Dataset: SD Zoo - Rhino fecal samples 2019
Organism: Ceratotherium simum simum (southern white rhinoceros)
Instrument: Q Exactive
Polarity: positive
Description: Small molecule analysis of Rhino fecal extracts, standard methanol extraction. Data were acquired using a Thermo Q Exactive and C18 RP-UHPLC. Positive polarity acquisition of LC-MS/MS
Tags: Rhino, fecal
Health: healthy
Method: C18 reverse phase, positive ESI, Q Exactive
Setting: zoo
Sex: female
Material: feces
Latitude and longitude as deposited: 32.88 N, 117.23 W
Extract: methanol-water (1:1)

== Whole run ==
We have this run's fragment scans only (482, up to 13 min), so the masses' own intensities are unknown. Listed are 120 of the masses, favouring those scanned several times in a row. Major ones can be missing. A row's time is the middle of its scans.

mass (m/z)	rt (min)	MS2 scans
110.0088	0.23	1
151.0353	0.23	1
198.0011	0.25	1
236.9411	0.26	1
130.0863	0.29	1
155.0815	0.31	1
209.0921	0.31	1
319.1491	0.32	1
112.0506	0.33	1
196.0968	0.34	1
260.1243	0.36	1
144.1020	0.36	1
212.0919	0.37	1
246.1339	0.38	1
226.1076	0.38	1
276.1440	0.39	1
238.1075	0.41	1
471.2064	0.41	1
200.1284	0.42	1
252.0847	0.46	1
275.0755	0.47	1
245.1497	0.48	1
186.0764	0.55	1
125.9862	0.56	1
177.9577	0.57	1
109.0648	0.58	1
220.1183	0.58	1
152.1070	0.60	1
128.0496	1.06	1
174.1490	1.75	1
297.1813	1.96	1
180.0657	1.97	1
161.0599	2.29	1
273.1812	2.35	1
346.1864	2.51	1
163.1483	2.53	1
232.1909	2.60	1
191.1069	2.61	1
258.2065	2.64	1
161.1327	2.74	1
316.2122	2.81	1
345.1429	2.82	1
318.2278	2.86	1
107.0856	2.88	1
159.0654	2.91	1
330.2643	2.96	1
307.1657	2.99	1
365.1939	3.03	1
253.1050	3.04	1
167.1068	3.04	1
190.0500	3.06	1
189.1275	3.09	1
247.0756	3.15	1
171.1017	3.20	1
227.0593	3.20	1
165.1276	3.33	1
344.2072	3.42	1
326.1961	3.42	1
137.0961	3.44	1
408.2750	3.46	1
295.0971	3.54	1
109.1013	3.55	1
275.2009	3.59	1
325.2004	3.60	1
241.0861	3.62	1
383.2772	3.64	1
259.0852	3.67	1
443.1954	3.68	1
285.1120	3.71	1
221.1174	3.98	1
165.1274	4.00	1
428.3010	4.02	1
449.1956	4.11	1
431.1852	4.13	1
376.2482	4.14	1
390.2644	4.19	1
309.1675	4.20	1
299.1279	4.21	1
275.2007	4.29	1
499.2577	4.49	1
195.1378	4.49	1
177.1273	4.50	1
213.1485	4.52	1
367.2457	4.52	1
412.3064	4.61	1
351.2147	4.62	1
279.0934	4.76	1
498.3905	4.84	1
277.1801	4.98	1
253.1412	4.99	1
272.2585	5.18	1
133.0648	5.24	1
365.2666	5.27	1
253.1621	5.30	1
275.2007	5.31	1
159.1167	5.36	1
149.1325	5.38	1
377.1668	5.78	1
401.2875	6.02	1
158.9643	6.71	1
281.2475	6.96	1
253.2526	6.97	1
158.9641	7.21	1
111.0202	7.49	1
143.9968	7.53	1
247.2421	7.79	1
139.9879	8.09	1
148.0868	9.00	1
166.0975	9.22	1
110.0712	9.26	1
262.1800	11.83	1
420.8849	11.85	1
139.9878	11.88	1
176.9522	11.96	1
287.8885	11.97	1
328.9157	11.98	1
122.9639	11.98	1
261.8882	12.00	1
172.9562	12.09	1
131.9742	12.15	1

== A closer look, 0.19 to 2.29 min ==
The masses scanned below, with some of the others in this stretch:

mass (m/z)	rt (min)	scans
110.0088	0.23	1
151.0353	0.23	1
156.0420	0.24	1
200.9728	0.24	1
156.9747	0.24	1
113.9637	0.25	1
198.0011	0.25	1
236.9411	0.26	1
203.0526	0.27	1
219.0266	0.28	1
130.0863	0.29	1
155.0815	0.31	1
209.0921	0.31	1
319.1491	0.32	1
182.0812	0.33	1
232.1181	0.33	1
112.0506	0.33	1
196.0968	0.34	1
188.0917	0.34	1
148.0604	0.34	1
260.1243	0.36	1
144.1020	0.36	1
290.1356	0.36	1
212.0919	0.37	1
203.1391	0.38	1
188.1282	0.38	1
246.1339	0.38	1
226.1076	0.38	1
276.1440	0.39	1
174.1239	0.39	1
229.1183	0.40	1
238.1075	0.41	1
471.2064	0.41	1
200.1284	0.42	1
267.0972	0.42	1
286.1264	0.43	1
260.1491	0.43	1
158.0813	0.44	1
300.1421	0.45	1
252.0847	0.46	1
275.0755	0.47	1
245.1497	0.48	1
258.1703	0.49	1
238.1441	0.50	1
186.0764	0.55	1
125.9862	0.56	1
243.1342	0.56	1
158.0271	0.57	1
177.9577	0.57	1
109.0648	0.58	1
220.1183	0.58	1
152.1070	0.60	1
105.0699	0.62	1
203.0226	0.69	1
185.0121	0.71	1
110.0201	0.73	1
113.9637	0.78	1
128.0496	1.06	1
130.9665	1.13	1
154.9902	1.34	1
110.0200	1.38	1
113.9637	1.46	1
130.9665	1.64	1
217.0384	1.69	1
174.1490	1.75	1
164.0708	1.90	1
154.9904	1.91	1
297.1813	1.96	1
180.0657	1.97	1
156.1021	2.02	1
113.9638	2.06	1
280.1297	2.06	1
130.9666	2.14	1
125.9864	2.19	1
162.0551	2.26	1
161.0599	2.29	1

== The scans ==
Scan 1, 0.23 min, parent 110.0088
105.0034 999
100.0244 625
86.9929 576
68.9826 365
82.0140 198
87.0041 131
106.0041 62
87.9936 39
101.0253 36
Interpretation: Likely magnesium adduct ion: MgC3H4NO2+.

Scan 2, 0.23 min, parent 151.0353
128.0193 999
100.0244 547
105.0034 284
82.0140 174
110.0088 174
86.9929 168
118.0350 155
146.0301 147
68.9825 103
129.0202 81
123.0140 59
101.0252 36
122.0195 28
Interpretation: Likely magnesium adduct ion: MgC5H7N2O2+.

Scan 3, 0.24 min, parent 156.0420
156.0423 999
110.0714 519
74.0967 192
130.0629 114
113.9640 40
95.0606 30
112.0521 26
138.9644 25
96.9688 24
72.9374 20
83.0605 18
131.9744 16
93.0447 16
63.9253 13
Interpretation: Reads as inorganic or metal-containing ion. A better scan would help confirm this.

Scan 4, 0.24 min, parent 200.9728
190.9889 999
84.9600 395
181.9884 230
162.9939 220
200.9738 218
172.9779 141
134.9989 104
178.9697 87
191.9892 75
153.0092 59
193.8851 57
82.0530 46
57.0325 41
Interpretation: Likely magnesium adduct ion: MgC8H3NO2S+.

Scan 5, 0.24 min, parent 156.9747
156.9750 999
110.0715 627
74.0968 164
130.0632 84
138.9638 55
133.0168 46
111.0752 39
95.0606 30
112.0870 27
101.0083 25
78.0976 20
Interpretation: No annotation.

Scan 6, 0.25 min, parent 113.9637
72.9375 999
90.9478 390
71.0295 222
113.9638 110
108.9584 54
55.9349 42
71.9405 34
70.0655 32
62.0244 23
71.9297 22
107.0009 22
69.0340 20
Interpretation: Likely iron adduct ion: FeC2H4NO+.

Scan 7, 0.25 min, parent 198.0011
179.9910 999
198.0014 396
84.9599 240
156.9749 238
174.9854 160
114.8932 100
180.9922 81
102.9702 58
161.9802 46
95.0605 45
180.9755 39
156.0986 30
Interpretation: Ion C5H5NNaO6+, likely [M+Na]+ of C5H5NO6; structure open.
Assigned peaks:
  156.9749 C3H2NaO6+ (C2H3N lost)
  179.9910 C5H3NNaO5+ (H2O lost)
  198.0014 C5H5NNaO6+ precursor
Structure candidates for C5H5NO6 [M+Na]+, most likely first:
  N=C(C(=O)O)C(C(=O)O)C(=O)O (in silico) 0.11
  O=C1NC(=O)C(O)(O)C(O)=C1O (in silico) 0.04
  something else 0.85

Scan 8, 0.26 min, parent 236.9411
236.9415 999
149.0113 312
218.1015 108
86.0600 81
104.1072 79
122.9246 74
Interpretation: Reads as inorganic or metal-containing ion. A better scan would help confirm this.

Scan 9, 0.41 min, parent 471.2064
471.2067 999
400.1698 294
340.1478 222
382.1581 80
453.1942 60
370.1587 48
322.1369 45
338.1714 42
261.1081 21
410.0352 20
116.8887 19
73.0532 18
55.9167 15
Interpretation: Candidate ion formulas, none certain: C18H32N4NaO9+, score 0.30.

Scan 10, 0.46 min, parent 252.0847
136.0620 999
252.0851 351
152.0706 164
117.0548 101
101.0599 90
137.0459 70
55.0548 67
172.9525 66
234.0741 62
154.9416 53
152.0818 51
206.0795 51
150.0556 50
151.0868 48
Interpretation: Small ions: 152.0706 C8H10NO2+, 137.0459 C5H5N4O+, 136.0620 C5H6N5+, 117.0548 C5H9O3+, 101.0599 C5H9O2+.

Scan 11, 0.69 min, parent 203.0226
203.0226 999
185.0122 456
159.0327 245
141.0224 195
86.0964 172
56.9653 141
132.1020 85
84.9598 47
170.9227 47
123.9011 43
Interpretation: Likely calcium adduct ion: CaC6H11O5+.

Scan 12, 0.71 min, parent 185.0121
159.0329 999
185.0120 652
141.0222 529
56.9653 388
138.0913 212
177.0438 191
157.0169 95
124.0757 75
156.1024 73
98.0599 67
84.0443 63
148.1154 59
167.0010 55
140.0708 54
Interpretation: Likely calcium adduct ion: CaC6H9O4+.

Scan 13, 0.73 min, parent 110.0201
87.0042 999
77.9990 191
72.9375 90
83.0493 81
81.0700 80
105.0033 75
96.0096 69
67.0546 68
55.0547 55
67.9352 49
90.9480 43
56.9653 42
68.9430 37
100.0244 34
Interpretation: Reads as inorganic or metal-containing ion. A better scan would help confirm this.

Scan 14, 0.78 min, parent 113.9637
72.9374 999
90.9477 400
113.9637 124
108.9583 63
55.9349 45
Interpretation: Reads as inorganic or metal-containing ion.

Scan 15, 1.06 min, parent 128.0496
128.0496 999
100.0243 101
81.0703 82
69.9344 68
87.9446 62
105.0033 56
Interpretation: Best ion formula, uncertain: C9H6N+. Another ion of the same compound would help confirm this.

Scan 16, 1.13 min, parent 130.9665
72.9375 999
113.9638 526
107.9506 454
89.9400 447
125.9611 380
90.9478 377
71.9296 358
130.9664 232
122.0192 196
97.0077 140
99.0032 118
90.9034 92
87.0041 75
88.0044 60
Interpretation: Reads as inorganic or metal-containing ion.

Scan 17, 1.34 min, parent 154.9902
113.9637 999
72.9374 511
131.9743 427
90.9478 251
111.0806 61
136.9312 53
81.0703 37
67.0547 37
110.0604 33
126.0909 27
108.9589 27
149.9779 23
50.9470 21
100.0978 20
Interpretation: Reads as inorganic or metal-containing ion.

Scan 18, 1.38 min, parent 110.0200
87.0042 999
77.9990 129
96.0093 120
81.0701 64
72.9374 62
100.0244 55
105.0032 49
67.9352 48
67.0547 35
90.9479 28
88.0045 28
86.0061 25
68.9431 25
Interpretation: Reads as inorganic or metal-containing ion.

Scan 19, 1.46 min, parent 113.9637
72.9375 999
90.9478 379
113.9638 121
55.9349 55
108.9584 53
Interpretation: Reads as inorganic or metal-containing ion.

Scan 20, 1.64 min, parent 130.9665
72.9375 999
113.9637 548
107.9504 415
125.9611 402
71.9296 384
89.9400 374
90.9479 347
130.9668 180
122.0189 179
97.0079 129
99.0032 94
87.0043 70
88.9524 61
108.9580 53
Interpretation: Reads as inorganic or metal-containing ion.

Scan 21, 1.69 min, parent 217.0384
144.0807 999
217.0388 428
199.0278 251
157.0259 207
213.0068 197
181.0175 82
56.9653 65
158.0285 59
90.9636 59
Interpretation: Precursor loses H2O to 199.0278.

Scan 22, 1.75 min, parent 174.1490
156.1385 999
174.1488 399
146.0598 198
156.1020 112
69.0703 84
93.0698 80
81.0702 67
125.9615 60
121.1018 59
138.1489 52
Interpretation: [M+H]+ of C9H19NO2; best candidate, uncertain: 9-aminononanoic acid, NCCCCCCCCC(=O)O.
Assigned peaks:
  69.0703 C5H9+
  81.0702 C6H9+
  93.0698 C7H9+
  121.1018 C9H13+ (2 H2O + NH3 lost)
  156.1385 C9H18NO+ (H2O lost)
  174.1488 C9H20NO2+ precursor
Structure candidates for C9H19NO2 [M+H]+, most likely first:
  9-aminononanoic acid, NCCCCCCCCC(=O)O 0.64
  something else 0.36

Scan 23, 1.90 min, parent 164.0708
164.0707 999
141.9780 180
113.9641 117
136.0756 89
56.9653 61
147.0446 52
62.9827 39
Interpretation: Best ion formula, uncertain: C9H10NO2+. A better scan would help confirm this.

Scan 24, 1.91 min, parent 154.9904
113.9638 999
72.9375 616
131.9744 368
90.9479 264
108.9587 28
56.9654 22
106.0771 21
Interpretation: Reads as inorganic or metal-containing ion.

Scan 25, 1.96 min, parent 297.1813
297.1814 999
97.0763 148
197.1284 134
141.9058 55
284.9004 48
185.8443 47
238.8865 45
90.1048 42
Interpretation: Ion C15H25N2O4+, likely [M+H]+ of C15H24N2O4; structure open. A better scan would help confirm this.
Assigned peaks:
  97.0763 C5H9N2+
  197.1284 C10H17N2O2+
  297.1814 C15H25N2O4+ precursor

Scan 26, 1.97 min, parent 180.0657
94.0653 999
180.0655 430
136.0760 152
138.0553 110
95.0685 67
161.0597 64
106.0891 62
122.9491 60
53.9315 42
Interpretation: Likely 4-Acetamidobenzoic acid, CC(=O)Nc1ccc(C(=O)O)cc1 (C9H9NO3, [M+H]+). Likely class: Benzene and substituted derivatives.
Assigned peaks:
  94.0653 C6H8N+ (C3H2O3 lost)
  136.0760 C8H10NO+ (CO2 lost)
  138.0553 C7H8NO2+ (C2H2O lost)
  180.0655 C9H10NO3+ precursor
Structure candidates for C9H9NO3 [M+H]+, most likely first:
  4-Acetamidobenzoic acid, CC(=O)Nc1ccc(C(=O)O)cc1 0.89
  something else 0.11

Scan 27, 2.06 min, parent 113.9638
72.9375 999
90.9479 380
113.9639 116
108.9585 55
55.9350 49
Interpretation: Reads as inorganic or metal-containing ion.

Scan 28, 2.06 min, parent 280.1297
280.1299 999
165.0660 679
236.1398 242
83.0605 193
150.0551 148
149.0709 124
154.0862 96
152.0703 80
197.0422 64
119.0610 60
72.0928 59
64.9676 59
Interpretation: Candidate ion formulas, none certain: C13H18N3O4+, score 0.34. Precursor loses CO2 to 236.1398. Small ions: 154.0862 C8H12NO2+, 152.0703 C8H10NO2+, 83.0605 C4H7N2+.

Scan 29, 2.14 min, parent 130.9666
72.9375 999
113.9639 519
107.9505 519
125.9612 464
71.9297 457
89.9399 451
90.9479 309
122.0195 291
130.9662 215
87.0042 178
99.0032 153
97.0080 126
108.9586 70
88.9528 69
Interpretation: Reads as inorganic or metal-containing ion.

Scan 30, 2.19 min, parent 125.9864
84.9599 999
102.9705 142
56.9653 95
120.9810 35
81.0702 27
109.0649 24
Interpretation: Likely calcium adduct ion: CaC3H4NO2+.

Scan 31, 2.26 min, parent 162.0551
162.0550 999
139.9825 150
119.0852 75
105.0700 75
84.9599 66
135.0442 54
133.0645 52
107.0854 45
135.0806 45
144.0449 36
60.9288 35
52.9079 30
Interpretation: Best ion formula, uncertain: C9H8NO2+. A better scan would help confirm this.

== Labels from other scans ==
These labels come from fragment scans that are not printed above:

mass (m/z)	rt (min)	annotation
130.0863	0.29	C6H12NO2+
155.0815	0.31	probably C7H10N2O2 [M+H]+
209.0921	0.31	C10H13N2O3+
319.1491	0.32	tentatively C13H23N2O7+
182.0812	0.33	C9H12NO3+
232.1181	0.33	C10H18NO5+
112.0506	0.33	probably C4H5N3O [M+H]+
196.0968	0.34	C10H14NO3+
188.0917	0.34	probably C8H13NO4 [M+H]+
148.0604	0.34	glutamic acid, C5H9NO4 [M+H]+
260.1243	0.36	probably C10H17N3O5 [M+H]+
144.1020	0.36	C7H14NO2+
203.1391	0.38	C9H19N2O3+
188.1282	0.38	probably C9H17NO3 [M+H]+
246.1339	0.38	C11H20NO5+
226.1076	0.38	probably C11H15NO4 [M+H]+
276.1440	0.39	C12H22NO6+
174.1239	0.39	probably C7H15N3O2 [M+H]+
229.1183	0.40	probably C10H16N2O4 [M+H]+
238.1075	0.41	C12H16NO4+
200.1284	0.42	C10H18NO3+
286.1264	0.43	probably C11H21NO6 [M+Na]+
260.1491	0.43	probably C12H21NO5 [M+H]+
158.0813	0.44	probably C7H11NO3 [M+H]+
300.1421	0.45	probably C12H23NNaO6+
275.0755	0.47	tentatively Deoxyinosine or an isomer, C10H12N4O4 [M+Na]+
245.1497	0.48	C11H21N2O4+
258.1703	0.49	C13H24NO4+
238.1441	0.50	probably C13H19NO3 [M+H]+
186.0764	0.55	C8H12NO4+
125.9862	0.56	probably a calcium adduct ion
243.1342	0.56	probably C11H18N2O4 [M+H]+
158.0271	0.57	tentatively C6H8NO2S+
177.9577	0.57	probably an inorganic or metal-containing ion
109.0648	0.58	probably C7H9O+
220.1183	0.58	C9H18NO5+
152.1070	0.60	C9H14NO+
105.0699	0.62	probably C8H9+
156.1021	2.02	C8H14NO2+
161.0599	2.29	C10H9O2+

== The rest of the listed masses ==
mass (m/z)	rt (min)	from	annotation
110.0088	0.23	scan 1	probably a magnesium adduct ion
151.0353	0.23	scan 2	probably a magnesium adduct ion
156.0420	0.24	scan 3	probably an inorganic or metal-containing ion
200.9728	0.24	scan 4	probably a magnesium adduct ion
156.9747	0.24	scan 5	no label
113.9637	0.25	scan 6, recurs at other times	probably an iron adduct ion (perhaps background, or a peak's tail)
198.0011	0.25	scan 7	probably C5H5NO6 [M+Na]+
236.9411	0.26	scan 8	probably an inorganic or metal-containing ion
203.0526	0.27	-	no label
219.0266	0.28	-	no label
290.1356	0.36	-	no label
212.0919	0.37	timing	probably [M+H-NH3]+ of the molecule that gives 229.1183 (C10H16N2O4)
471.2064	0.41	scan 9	no label
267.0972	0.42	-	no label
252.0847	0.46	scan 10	no label
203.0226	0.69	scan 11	probably a calcium adduct ion
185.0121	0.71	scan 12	probably a calcium adduct ion
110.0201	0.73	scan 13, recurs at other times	probably an inorganic or metal-containing ion (perhaps background, or a peak's tail)
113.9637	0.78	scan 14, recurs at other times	probably an inorganic or metal-containing ion (perhaps background, or a peak's tail)
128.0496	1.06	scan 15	tentatively C9H6N+
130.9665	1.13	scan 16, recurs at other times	probably an inorganic or metal-containing ion (perhaps background, or a peak's tail)
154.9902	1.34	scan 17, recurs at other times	probably an inorganic or metal-containing ion (perhaps background, or a peak's tail)
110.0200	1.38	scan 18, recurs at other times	probably an inorganic or metal-containing ion (perhaps background, or a peak's tail)
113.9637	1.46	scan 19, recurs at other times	probably an inorganic or metal-containing ion (perhaps background, or a peak's tail)
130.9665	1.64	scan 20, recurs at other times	probably an inorganic or metal-containing ion (perhaps background, or a peak's tail)
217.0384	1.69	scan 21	no label
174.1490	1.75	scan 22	tentatively 9-aminononanoic acid, C9H19NO2 [M+H]+
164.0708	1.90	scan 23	tentatively C9H10NO2+
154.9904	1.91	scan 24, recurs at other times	probably an inorganic or metal-containing ion (perhaps background, or a peak's tail)
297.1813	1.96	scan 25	probably C15H24N2O4 [M+H]+
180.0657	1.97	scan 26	likely 4-Acetamidobenzoic acid, C9H9NO3 [M+H]+
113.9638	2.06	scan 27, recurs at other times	probably an inorganic or metal-containing ion (perhaps background, or a peak's tail)
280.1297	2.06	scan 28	no label
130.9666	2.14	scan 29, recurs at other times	probably an inorganic or metal-containing ion (perhaps background, or a peak's tail)
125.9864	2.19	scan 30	probably a calcium adduct ion
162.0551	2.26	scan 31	tentatively C9H8NO2+

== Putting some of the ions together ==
- At 0.40 min, 2 masses probably come from one molecule, C10H16N2O4: 229.1183 [M+H]+ and 212.0919 [M+H-NH3]+.